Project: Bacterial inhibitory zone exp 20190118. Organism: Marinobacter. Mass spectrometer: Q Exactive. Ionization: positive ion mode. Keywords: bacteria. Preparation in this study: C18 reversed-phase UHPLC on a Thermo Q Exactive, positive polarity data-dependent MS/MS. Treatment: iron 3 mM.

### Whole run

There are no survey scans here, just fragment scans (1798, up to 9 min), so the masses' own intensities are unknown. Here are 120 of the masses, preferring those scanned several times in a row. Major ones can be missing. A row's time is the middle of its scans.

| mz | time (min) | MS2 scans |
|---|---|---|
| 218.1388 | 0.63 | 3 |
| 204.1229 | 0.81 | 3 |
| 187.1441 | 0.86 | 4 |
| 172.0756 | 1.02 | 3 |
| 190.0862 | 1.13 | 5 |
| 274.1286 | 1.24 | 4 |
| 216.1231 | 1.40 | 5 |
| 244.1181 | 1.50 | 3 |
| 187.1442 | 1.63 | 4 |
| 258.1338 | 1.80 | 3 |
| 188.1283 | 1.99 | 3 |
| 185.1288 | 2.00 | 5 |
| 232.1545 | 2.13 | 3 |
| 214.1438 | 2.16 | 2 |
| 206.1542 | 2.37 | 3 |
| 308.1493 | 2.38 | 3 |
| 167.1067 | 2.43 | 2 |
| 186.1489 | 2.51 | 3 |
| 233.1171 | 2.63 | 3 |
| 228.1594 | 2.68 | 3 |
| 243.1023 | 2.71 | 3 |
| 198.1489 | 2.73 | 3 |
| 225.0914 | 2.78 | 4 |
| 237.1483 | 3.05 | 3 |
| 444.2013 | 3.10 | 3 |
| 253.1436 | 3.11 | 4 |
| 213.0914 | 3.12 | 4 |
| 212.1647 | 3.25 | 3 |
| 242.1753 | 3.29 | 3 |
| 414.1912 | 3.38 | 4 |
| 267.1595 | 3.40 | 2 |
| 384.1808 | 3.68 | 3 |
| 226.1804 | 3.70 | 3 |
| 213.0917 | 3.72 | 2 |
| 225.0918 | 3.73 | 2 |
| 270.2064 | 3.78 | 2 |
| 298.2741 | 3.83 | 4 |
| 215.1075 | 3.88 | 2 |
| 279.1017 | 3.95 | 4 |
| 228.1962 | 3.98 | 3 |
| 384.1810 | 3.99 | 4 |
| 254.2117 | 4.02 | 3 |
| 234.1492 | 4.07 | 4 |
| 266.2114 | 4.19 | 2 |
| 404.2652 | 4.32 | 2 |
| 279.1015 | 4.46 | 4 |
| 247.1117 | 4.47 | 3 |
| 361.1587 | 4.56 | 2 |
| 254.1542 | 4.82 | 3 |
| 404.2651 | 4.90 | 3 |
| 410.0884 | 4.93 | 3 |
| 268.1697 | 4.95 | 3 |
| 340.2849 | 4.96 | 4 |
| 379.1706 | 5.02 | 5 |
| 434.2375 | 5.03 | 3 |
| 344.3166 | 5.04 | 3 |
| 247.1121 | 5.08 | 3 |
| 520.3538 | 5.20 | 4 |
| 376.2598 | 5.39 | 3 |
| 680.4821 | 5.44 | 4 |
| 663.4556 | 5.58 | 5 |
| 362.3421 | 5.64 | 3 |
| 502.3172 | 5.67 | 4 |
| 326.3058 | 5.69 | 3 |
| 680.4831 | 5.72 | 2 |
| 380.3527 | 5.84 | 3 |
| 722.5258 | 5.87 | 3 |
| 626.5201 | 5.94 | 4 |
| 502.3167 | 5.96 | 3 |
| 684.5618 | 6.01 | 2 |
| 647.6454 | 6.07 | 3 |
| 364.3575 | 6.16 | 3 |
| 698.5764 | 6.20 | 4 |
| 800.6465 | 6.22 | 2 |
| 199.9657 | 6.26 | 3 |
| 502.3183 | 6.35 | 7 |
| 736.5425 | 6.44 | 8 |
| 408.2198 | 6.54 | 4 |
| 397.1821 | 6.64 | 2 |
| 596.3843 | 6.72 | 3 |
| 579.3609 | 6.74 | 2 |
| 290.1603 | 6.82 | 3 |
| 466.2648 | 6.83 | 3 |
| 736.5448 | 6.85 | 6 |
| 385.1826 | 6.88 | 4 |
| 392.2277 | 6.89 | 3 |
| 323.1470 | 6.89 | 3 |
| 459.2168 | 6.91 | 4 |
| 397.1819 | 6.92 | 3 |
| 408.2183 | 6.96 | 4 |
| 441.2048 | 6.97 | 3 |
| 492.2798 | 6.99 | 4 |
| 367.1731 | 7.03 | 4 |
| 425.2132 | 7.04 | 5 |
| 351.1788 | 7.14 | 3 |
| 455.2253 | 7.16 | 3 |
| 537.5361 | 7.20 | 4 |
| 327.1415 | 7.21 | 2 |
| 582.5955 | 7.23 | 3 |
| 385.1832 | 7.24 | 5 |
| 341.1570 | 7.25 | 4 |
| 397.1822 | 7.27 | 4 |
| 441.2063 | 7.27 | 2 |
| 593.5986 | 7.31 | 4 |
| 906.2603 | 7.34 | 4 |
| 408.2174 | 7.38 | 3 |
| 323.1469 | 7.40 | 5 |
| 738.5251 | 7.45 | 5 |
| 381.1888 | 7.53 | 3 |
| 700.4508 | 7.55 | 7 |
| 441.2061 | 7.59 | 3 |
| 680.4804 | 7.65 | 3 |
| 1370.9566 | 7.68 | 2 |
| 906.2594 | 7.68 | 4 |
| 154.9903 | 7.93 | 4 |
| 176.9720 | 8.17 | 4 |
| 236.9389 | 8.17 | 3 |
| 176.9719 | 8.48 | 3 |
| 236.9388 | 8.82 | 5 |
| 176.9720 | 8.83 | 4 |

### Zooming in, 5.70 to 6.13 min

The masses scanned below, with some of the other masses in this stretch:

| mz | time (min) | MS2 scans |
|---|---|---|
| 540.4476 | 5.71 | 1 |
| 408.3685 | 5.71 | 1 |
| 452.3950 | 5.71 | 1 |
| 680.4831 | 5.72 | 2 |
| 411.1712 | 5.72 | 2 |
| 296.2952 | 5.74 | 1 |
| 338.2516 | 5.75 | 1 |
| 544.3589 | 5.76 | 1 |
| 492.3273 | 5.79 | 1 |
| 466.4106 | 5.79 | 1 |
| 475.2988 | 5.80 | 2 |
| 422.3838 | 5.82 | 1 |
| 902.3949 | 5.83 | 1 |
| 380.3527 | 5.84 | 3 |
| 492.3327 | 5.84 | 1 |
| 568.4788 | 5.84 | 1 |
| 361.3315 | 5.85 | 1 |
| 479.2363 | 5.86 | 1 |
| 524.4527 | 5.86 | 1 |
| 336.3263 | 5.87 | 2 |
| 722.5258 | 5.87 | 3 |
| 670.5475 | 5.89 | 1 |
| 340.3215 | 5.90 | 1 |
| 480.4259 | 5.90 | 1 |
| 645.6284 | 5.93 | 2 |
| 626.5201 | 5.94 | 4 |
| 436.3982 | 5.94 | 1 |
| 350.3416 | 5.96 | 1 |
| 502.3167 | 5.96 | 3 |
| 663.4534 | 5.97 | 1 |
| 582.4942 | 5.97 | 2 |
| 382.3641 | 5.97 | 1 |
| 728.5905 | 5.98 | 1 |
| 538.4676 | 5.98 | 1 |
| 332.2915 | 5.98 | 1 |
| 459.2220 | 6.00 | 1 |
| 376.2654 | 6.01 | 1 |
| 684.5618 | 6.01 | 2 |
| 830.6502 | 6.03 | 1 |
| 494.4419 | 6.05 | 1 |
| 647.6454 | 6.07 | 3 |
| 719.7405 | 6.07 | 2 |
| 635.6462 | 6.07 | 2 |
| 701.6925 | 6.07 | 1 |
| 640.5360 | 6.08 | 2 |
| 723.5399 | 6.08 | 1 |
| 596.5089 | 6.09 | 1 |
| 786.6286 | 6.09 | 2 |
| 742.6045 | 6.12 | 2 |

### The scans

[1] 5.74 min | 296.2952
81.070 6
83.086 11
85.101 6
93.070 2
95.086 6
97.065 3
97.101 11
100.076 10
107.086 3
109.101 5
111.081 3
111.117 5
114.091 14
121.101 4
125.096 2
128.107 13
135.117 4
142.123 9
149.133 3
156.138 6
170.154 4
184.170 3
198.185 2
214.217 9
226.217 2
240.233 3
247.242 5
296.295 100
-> Ion C19H38NO+, likely [M+H]+ of C19H37NO; structure open.
Peak formulas, by exact mass:
  m/z 296.295 precursor
  m/z 247.242 C18H31+
  m/z 240.233 C15H30NO+ (loss of C4H8)
  m/z 226.217 C14H28NO+ (loss of C5H10)
  m/z 214.217 C13H28NO+ (loss of C6H10)
  m/z 198.185 C12H24NO+ (loss of C7H14)
  m/z 184.170 C11H22NO+ (loss of C8H16)
  m/z 170.154 C10H20NO+ (loss of C9H18)
  m/z 156.138 C9H18NO+ (loss of C10H20)
  m/z 149.133 C11H17+
  m/z 142.123 C8H16NO+ (loss of C11H22)
  m/z 135.117 C10H15+
  m/z 128.107 C7H14NO+ (loss of C12H24)
  m/z 125.096 C8H13O+ (loss of C11H25N)
  m/z 121.101 C9H13+
  m/z 114.091 C6H12NO+ (loss of C13H26)
  m/z 111.117 C8H15+ (loss of C11H23NO)
  m/z 111.081 C7H11O+ (loss of C12H27N)
  m/z 109.101 C8H13+ (loss of C11H25NO)
  m/z 107.086 C8H11+
  m/z 100.076 C5H10NO+ (loss of C14H28)
  m/z 97.101 C7H13+ (loss of C12H25NO)
  m/z 97.065 C6H9O+ (loss of C13H29N)
  m/z 95.086 C7H11+
  m/z 93.070 C7H9+
  m/z 85.101 C6H13+
  m/z 83.086 C6H11+
  m/z 81.070 C6H9+

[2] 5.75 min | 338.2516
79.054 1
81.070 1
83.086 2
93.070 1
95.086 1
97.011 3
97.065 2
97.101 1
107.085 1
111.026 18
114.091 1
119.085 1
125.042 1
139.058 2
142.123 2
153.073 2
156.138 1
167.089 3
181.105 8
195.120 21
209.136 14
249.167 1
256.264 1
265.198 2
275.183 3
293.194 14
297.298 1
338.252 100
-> The ion is C20H36NOS+. Likely class: Fatty Acyls.
Peak formulas, by exact mass:
  m/z 338.252 precursor
  m/z 293.194 C18H29OS+ (loss of C2H7N)
  m/z 275.183 C18H27S+
  m/z 265.198 C17H29S+ (loss of C3H7NO)
  m/z 256.264 C16H34NO+ (loss of C4H2S)
  m/z 249.167 C16H25S+ (loss of C4H11NO)
  m/z 209.136 C13H21S+ (loss of C7H15NO)
  m/z 195.120 C12H19S+ (loss of C8H17NO)
  m/z 181.105 C11H17S+ (loss of C9H19NO)
  m/z 167.089 C10H15S+ (loss of C10H21NO)
  m/z 156.138 C9H18NO+ (loss of C11H18S)
  m/z 153.073 C9H13S+ (loss of C11H23NO)
  m/z 142.123 C8H16NO+ (loss of C12H20S)
  m/z 139.058 C8H11S+ (loss of C12H25NO)
  m/z 125.042 C7H9S+
  m/z 111.026 C6H7S+
  m/z 107.085 C8H11+
  m/z 97.101 C7H13+
  m/z 97.065 C6H9O+
  m/z 97.011 C5H5S+
  m/z 95.086 C7H11+
  m/z 93.070 C7H9+
  m/z 83.086 C6H11+
  m/z 81.070 C6H9+
  m/z 79.054 C6H7+

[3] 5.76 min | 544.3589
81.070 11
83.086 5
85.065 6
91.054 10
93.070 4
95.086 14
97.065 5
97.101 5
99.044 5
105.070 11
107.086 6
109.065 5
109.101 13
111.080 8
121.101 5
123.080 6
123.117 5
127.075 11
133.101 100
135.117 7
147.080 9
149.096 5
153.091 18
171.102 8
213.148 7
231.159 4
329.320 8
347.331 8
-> Low-mass fragments fit 149.096 C10H13O+, 135.117 C10H15+, 133.101 C10H13+, 123.117 C9H15+, 121.101 C9H13+, 109.101 C8H13+, 107.086 C8H11+, 105.070 C8H9+, 95.086 C7H11+, 91.054 C7H7+, 85.065 C5H9O+, 83.086 C6H11+, 81.070 C6H9+. Tentative formulas, best first: C27H50N3O8+, score 0.23.

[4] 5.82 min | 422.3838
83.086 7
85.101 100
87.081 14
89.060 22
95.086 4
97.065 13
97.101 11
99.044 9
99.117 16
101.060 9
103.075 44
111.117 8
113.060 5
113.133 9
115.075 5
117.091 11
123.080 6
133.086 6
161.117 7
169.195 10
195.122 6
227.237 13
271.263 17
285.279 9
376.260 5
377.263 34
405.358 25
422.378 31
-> Ion C23H52NO5+, likely [M+NH4]+ of C23H48O5; structure open. Likely class: Organooxygen compounds.
Peak formulas, by exact mass:
  m/z 405.358 C23H49O5+ (loss of NH3)
  m/z 227.237 C15H31O+
  m/z 195.122 C8H19O5+
  m/z 169.195 C12H25+
  m/z 161.117 C8H17O3+
  m/z 117.091 C6H13O2+
  m/z 115.075 C6H11O2+
  m/z 113.133 C8H17+
  m/z 113.060 C6H9O2+
  m/z 111.117 C8H15+
  m/z 103.075 C5H11O2+
  m/z 101.060 C5H9O2+
  m/z 99.117 C7H15+
  m/z 99.044 C5H7O2+
  m/z 97.101 C7H13+
  m/z 97.065 C6H9O+
  m/z 95.086 C7H11+
  m/z 87.081 C5H11O+
  m/z 85.101 C6H13+
  m/z 83.086 C6H11+
Structure candidates for C23H48O5 [M+NH4]+, most likely first:
  0.17 CCCCCCCCCCCCOCCOCC(C)OCC(C)OCC(C)O (in silico)
  0.83 none of these

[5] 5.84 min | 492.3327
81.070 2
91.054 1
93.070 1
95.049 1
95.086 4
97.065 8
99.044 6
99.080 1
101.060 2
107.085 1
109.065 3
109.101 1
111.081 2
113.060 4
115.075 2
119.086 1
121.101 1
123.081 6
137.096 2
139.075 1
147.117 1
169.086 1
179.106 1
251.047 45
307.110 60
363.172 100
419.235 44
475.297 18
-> Low-mass fragments fit 99.044 C5H7O2+, 97.065 C6H9O+.

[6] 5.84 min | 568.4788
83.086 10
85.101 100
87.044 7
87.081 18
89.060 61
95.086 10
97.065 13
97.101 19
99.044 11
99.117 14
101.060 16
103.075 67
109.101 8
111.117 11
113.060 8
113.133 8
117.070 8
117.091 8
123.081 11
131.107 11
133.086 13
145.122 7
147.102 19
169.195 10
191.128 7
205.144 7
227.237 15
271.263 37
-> Ion C30H66NO8+, likely [M+NH4]+ of C30H62O8; structure open. Likely class: Organooxygen compounds.
Peak formulas, by exact mass:
  m/z 271.263 C17H35O2+
  m/z 227.237 C15H31O+
  m/z 205.144 C10H21O4+
  m/z 191.128 C9H19O4+
  m/z 169.195 C12H25+
  m/z 147.102 C7H15O3+
  m/z 145.122 C8H17O2+
  m/z 131.107 C7H15O2+
  m/z 117.091 C6H13O2+
  m/z 117.070 C9H9+
  m/z 113.133 C8H17+
  m/z 113.060 C6H9O2+
  m/z 111.117 C8H15+
  m/z 109.101 C8H13+
  m/z 103.075 C5H11O2+
  m/z 101.060 C5H9O2+
  m/z 99.117 C7H15+
  m/z 99.044 C5H7O2+
  m/z 97.101 C7H13+
  m/z 97.065 C6H9O+
  m/z 95.086 C7H11+
  m/z 87.081 C5H11O+
  m/z 87.044 C4H7O2+
  m/z 85.101 C6H13+
  m/z 83.086 C6H11+
Structure candidates for C30H62O8 [M+NH4]+, most likely first:
  0.18 CCCCCCCCCCCCOCC(C)OCC(C)OCC(C)OCC(C)OCCOCCOCCO
  0.06 CCCCCCCCCCCCCOCC(C)OCC(C)OCC(C)OCCOCCOCCOCCO
  0.03 CCCCCCCCCCCCCCOCC(C)OCC(C)OCCOCCOCCOCCOCCO
  0.73 none of these

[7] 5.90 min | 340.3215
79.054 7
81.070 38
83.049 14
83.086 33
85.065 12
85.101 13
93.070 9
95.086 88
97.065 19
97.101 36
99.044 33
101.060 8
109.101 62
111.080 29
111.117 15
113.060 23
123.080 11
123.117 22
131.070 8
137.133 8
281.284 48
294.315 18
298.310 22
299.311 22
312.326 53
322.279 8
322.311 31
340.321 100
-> The ion is C21H42NO2+.
Peak formulas, by exact mass:
  m/z 340.321 precursor
  m/z 322.311 C21H40NO+ (loss of H2O)
  m/z 312.326 C20H42NO+ (loss of CO)
  m/z 298.310 C19H40NO+ (loss of C2H2O)
  m/z 294.315 C20H40N+ (loss of CH2O2)
  m/z 281.284 C19H37O+ (loss of C2H5NO)
  m/z 137.133 C10H17+
  m/z 123.117 C9H15+
  m/z 113.060 C6H9O2+
  m/z 111.117 C8H15+
  m/z 111.080 C7H11O+
  m/z 109.101 C8H13+
  m/z 101.060 C5H9O2+
  m/z 99.044 C5H7O2+
  m/z 97.101 C7H13+
  m/z 97.065 C6H9O+
  m/z 95.086 C7H11+
  m/z 93.070 C7H9+
  m/z 85.101 C6H13+
  m/z 85.065 C5H9O+
  m/z 83.086 C6H11+
  m/z 83.049 C5H7O+
  m/z 81.070 C6H9+
  m/z 79.054 C6H7+

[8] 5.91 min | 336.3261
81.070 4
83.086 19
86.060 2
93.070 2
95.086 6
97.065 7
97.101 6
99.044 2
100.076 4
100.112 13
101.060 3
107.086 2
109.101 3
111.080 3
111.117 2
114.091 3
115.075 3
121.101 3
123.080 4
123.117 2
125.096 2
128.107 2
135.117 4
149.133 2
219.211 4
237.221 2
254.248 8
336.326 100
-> Ion formula probably C22H42NO+.
Peak formulas, by exact mass:
  m/z 336.326 precursor
  m/z 254.248 C16H32NO+ (loss of C6H10)
  m/z 237.221 C16H29O+ (loss of C6H13N)
  m/z 219.211 C16H27+ (loss of C6H15NO)
  m/z 149.133 C11H17+ (loss of C11H25NO)
  m/z 135.117 C10H15+
  m/z 128.107 C7H14NO+
  m/z 125.096 C8H13O+
  m/z 123.117 C9H15+
  m/z 121.101 C9H13+
  m/z 114.091 C6H12NO+
  m/z 111.117 C8H15+
  m/z 111.080 C7H11O+
  m/z 109.101 C8H13+
  m/z 107.086 C8H11+
  m/z 100.112 C6H14N+
  m/z 100.076 C5H10NO+
  m/z 97.101 C7H13+
  m/z 97.065 C6H9O+
  m/z 95.086 C7H11+
  m/z 93.070 C7H9+
  m/z 86.060 C4H8NO+
  m/z 83.086 C6H11+
  m/z 81.070 C6H9+

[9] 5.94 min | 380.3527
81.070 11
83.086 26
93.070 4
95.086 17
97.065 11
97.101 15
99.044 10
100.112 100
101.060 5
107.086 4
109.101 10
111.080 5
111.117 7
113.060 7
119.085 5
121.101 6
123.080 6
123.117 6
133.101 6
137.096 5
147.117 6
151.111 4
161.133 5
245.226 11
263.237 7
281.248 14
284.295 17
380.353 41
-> Ion formula probably C24H46NO2+.
Peak formulas, by exact mass:
  m/z 380.353 precursor
  m/z 284.295 C18H38NO+ (loss of C6H8O)
  m/z 281.248 C18H33O2+ (loss of C6H13N)
  m/z 263.237 C18H31O+ (loss of C6H15NO)
  m/z 161.133 C12H17+
  m/z 147.117 C11H15+
  m/z 137.096 C9H13O+
  m/z 133.101 C10H13+
  m/z 123.117 C9H15+
  m/z 121.101 C9H13+
  m/z 119.085 C9H11+
  m/z 113.060 C6H9O2+
  m/z 111.117 C8H15+
  m/z 111.080 C7H11O+
  m/z 109.101 C8H13+
  m/z 107.086 C8H11+
  m/z 101.060 C5H9O2+
  m/z 100.112 C6H14N+
  m/z 99.044 C5H7O2+
  m/z 97.101 C7H13+
  m/z 97.065 C6H9O+
  m/z 95.086 C7H11+
  m/z 93.070 C7H9+
  m/z 83.086 C6H11+
  m/z 81.070 C6H9+

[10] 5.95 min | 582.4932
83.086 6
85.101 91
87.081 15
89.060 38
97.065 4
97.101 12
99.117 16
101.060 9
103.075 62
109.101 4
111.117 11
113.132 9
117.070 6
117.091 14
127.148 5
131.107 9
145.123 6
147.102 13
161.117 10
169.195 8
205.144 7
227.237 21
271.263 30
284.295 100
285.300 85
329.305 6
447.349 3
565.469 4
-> The ion is C31H68NO8+. Likely class: Organooxygen compounds.
Peak formulas, by exact mass:
  m/z 284.295 C18H38NO+
  m/z 271.263 C17H35O2+
  m/z 227.237 C15H31O+
  m/z 205.144 C10H21O4+
  m/z 169.195 C12H25+
  m/z 161.117 C8H17O3+
  m/z 147.102 C7H15O3+
  m/z 145.123 C8H17O2+
  m/z 131.107 C7H15O2+
  m/z 127.148 C9H19+
  m/z 117.091 C6H13O2+
  m/z 117.070 C9H9+
  m/z 113.132 C8H17+
  m/z 111.117 C8H15+
  m/z 103.075 C5H11O2+
  m/z 101.060 C5H9O2+
  m/z 99.117 C7H15+
  m/z 97.101 C7H13+
  m/z 87.081 C5H11O+
  m/z 85.101 C6H13+
  m/z 83.086 C6H11+

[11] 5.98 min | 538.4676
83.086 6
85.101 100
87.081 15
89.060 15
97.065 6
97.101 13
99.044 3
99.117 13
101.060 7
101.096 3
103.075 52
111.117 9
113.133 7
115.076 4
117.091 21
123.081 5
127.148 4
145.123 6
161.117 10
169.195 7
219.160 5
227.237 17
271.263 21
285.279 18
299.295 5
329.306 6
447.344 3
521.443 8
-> Ion C29H64NO7+, likely [M+NH4]+ of C29H60O7; structure open. Likely class: Organooxygen compounds.
Peak formulas, by exact mass:
  m/z 521.443 C29H61O7+ (loss of NH3)
  m/z 285.279 C18H37O2+
  m/z 271.263 C17H35O2+
  m/z 227.237 C15H31O+
  m/z 219.160 C11H23O4+
  m/z 169.195 C12H25+
  m/z 161.117 C8H17O3+
  m/z 145.123 C8H17O2+
  m/z 117.091 C6H13O2+
  m/z 113.133 C8H17+
  m/z 111.117 C8H15+
  m/z 103.075 C5H11O2+
  m/z 101.060 C5H9O2+
  m/z 99.117 C7H15+
  m/z 97.101 C7H13+
  m/z 97.065 C6H9O+
  m/z 87.081 C5H11O+
  m/z 85.101 C6H13+
  m/z 83.086 C6H11+

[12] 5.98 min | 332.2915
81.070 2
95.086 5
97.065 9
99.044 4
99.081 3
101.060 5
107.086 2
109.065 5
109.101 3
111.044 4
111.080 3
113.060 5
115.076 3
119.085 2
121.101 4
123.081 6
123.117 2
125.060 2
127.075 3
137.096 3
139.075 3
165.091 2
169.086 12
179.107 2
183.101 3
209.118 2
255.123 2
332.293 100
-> Low-mass fragments fit 123.117 C9H15+, 121.101 C9H13+, 119.085 C9H11+, 115.076 C6H11O2+, 109.101 C8H13+, 109.065 C7H9O+, 107.086 C8H11+, 101.060 C5H9O2+, 99.081 C6H11O+, 99.044 C5H7O2+, 97.065 C6H9O+, 95.086 C7H11+, 81.070 C6H9+.

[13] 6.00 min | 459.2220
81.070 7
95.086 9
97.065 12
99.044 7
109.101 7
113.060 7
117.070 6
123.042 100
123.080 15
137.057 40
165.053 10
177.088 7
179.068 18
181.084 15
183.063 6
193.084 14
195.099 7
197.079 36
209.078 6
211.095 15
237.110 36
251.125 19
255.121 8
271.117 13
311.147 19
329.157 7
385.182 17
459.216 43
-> Reads as magnesium adduct ion (MgC16H38N3O8Cl+).

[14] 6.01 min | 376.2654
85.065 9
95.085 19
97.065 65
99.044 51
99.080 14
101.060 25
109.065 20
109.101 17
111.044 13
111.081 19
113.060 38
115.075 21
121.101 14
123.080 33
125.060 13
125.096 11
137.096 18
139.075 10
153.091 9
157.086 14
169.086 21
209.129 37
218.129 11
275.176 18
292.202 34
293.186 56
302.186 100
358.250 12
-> Low-mass fragments fit 121.101 C9H13+, 115.075 C6H11O2+, 111.081 C7H11O+, 109.101 C8H13+, 109.065 C7H9O+, 97.065 C6H9O+, 95.085 C7H11+, 85.065 C5H9O+.

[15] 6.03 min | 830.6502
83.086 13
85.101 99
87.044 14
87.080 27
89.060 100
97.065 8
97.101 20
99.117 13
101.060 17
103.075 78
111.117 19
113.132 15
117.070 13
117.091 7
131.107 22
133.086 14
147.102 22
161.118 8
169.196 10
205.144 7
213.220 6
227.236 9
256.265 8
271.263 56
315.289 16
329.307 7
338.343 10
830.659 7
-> Ion C43H92NO13+, likely [M+NH4]+ of C43H88O13; structure open. Likely class: Organooxygen compounds.
Peak formulas, by exact mass:
  m/z 830.659 precursor
  m/z 338.343 C22H44NO+
  m/z 329.307 C20H41O3+
  m/z 315.289 C19H39O3+
  m/z 271.263 C17H35O2+
  m/z 256.265 C16H34NO+
  m/z 227.236 C15H31O+
  m/z 205.144 C10H21O4+
  m/z 169.196 C12H25+
  m/z 161.118 C8H17O3+
  m/z 147.102 C7H15O3+
  m/z 133.086 C6H13O3+
  m/z 131.107 C7H15O2+
  m/z 117.091 C6H13O2+
  m/z 117.070 C9H9+
  m/z 113.132 C8H17+
  m/z 111.117 C8H15+
  m/z 103.075 C5H11O2+
  m/z 101.060 C5H9O2+
  m/z 99.117 C7H15+
  m/z 97.101 C7H13+
  m/z 97.065 C6H9O+
  m/z 89.060 C4H9O2+
  m/z 87.080 C5H11O+
  m/z 87.044 C4H7O2+
  m/z 85.101 C6H13+
  m/z 83.086 C6H11+

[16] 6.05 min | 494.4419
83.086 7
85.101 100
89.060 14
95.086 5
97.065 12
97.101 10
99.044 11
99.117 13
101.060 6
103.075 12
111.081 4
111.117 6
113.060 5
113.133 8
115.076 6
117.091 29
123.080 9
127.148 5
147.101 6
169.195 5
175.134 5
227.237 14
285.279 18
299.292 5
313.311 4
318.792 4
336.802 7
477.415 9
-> Ion C27H60NO6+, likely [M+NH4]+ of C27H56O6; structure open. Likely class: Organooxygen compounds.
Peak formulas, by exact mass:
  m/z 477.415 C27H57O6+ (loss of NH3)
  m/z 227.237 C15H31O+
  m/z 175.134 C9H19O3+
  m/z 169.195 C12H25+
  m/z 147.101 C7H15O3+
  m/z 127.148 C9H19+
  m/z 117.091 C6H13O2+
  m/z 115.076 C6H11O2+
  m/z 113.133 C8H17+
  m/z 113.060 C6H9O2+
  m/z 111.117 C8H15+
  m/z 103.075 C5H11O2+
  m/z 101.060 C5H9O2+
  m/z 99.117 C7H15+
  m/z 99.044 C5H7O2+
  m/z 97.101 C7H13+
  m/z 97.065 C6H9O+
  m/z 95.086 C7H11+
  m/z 85.101 C6H13+
  m/z 83.086 C6H11+
Structure candidates for C27H56O6 [M+NH4]+, most likely first:
  0.20 CCCCCCCCCCCCOCC(C)OCC(C)OCC(C)OCC(C)OCC(C)O (in silico)
  0.07 CCCCCCCCCCCCOC(C)COC(C)COC(C)COC(C)COC(C)CO
  0.73 none of these

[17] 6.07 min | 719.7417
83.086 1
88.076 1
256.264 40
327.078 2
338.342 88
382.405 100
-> Tentative formulas, best first: C47H95N2O2+, score 0.42.

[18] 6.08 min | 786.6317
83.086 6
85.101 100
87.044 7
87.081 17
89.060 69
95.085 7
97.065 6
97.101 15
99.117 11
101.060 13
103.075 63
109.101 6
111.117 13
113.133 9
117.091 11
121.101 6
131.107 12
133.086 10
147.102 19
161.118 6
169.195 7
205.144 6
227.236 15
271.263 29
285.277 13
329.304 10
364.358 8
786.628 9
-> Ion C41H88NO12+, likely [M+NH4]+ of C41H84O12; structure open. Likely class: Organooxygen compounds.
Peak formulas, by exact mass:
  m/z 786.628 precursor
  m/z 364.358 C24H46NO+
  m/z 329.304 C20H41O3+
  m/z 271.263 C17H35O2+
  m/z 227.236 C15H31O+
  m/z 205.144 C10H21O4+
  m/z 169.195 C12H25+
  m/z 147.102 C7H15O3+
  m/z 131.107 C7H15O2+
  m/z 121.101 C9H13+
  m/z 117.091 C6H13O2+
  m/z 113.133 C8H17+
  m/z 111.117 C8H15+
  m/z 109.101 C8H13+
  m/z 103.075 C5H11O2+
  m/z 101.060 C5H9O2+
  m/z 99.117 C7H15+
  m/z 97.101 C7H13+
  m/z 97.065 C6H9O+
  m/z 95.085 C7H11+
  m/z 87.081 C5H11O+
  m/z 87.044 C4H7O2+
  m/z 85.101 C6H13+
  m/z 83.086 C6H11+

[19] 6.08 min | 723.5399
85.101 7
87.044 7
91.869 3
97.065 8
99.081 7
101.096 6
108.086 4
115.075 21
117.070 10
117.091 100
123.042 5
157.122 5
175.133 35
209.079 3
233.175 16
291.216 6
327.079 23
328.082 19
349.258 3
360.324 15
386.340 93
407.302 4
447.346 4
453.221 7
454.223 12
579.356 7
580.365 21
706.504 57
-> Low-mass fragments fit 157.122 C9H17O2+, 117.091 C6H13O2+, 117.070 C9H9+, 99.081 C6H11O+, 97.065 C6H9O+, 87.044 C4H7O2+, 85.101 C6H13+.

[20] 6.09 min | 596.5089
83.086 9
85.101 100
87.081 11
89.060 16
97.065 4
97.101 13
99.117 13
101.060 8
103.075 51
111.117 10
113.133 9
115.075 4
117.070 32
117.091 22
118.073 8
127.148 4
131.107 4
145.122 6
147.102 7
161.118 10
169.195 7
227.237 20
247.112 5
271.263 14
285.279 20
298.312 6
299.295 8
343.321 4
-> Ion C32H70NO8+, likely [M+NH4]+ of C32H66O8; structure open. Likely class: Organooxygen compounds.
Peak formulas, by exact mass:
  m/z 299.295 C19H39O2+
  m/z 298.312 C19H40NO+
  m/z 285.279 C18H37O2+
  m/z 271.263 C17H35O2+
  m/z 227.237 C15H31O+
  m/z 169.195 C12H25+
  m/z 161.118 C8H17O3+
  m/z 147.102 C7H15O3+
  m/z 145.122 C8H17O2+
  m/z 131.107 C7H15O2+
  m/z 117.091 C6H13O2+
  m/z 117.070 C9H9+
  m/z 115.075 C6H11O2+
  m/z 113.133 C8H17+
  m/z 111.117 C8H15+
  m/z 103.075 C5H11O2+
  m/z 101.060 C5H9O2+
  m/z 99.117 C7H15+
  m/z 97.101 C7H13+
  m/z 97.065 C6H9O+
  m/z 87.081 C5H11O+
  m/z 85.101 C6H13+
  m/z 83.086 C6H11+

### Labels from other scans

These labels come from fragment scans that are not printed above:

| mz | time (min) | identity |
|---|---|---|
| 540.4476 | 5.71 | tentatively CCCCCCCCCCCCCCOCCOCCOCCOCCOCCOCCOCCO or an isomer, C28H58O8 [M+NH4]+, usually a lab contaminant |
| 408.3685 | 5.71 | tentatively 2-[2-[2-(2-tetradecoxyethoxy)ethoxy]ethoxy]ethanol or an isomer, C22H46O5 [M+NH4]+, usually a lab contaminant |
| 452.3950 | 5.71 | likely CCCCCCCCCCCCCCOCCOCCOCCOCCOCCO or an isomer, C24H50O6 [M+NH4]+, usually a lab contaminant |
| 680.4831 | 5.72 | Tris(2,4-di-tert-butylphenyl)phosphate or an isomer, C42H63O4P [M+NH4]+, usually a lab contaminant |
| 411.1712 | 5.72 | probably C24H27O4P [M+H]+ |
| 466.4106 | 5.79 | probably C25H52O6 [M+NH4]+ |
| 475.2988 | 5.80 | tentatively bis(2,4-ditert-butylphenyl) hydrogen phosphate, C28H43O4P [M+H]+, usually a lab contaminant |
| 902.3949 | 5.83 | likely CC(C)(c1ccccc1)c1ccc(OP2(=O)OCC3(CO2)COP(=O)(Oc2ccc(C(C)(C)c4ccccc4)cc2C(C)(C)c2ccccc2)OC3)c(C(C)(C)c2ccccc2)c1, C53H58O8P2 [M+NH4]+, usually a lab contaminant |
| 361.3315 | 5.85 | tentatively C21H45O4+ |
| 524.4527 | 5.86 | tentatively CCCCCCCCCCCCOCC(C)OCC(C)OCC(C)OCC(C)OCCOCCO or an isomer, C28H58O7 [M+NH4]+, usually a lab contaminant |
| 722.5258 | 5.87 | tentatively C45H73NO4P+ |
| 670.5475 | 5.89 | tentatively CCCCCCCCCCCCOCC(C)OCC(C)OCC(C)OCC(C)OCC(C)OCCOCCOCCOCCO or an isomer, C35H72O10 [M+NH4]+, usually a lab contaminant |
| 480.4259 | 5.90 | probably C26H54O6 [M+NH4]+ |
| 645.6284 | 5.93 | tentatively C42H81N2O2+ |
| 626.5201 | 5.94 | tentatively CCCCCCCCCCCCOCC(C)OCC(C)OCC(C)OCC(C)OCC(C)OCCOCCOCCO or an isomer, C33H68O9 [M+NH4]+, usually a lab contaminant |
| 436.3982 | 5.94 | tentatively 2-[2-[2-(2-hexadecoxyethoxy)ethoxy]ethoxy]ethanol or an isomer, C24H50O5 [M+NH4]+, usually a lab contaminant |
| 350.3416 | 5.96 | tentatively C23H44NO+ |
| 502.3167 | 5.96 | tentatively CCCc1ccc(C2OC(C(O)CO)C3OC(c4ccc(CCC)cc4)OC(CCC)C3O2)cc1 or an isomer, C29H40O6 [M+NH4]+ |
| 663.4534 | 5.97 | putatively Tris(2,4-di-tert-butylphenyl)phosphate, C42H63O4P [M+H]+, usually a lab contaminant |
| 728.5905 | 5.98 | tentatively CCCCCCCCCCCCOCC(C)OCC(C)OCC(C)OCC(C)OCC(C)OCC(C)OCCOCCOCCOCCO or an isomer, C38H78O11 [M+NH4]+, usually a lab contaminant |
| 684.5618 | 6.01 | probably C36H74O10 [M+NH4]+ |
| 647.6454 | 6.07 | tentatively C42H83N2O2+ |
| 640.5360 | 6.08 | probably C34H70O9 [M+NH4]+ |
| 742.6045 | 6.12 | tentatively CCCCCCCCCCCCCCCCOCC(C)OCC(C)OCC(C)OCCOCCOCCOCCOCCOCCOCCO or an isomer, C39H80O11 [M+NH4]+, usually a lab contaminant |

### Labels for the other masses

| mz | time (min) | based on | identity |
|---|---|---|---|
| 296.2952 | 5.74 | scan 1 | probably C19H37NO [M+H]+ |
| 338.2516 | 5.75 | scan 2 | C20H36NOS+ |
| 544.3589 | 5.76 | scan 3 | unknown |
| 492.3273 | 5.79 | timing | probably [M+NH4]+ of the molecule that gives 475.2988 (C28H43O4P), usually a lab contaminant |
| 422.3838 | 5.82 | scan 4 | probably C23H48O5 [M+NH4]+ |
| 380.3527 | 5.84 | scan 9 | tentatively C24H46NO2+ |
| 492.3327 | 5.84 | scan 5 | unknown |
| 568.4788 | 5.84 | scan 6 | probably C30H62O8 [M+NH4]+ |
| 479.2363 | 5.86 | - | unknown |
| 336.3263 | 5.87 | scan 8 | tentatively C22H42NO+ |
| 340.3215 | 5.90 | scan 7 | C21H42NO2+ |
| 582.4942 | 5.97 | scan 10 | C31H68NO8+, in a PEG-type series, so probably a contaminant |
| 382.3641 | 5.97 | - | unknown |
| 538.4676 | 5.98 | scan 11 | probably C29H60O7 [M+NH4]+, in a PEG-type series, so probably a contaminant |
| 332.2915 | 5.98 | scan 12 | unknown |
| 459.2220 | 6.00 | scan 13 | probably a magnesium adduct ion |
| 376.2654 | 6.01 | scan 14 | unknown |
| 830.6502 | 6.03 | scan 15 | probably C43H88O13 [M+NH4]+ |
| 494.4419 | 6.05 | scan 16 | probably C27H56O6 [M+NH4]+, in a PEG-type series, so probably a contaminant |
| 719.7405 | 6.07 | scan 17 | unknown |
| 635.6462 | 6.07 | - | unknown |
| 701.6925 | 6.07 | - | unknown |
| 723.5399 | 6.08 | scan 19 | unknown |
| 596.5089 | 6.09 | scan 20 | probably C32H66O8 [M+NH4]+ |
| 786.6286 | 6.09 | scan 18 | probably C41H84O12 [M+NH4]+ |

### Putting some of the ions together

- At 5.80 min, 2 masses probably come from one molecule, tentatively bis(2,4-ditert-butylphenyl) hydrogen phosphate (C28H43O4P), usually a lab contaminant: 475.2988 [M+H]+ and 492.3273 [M+NH4]+.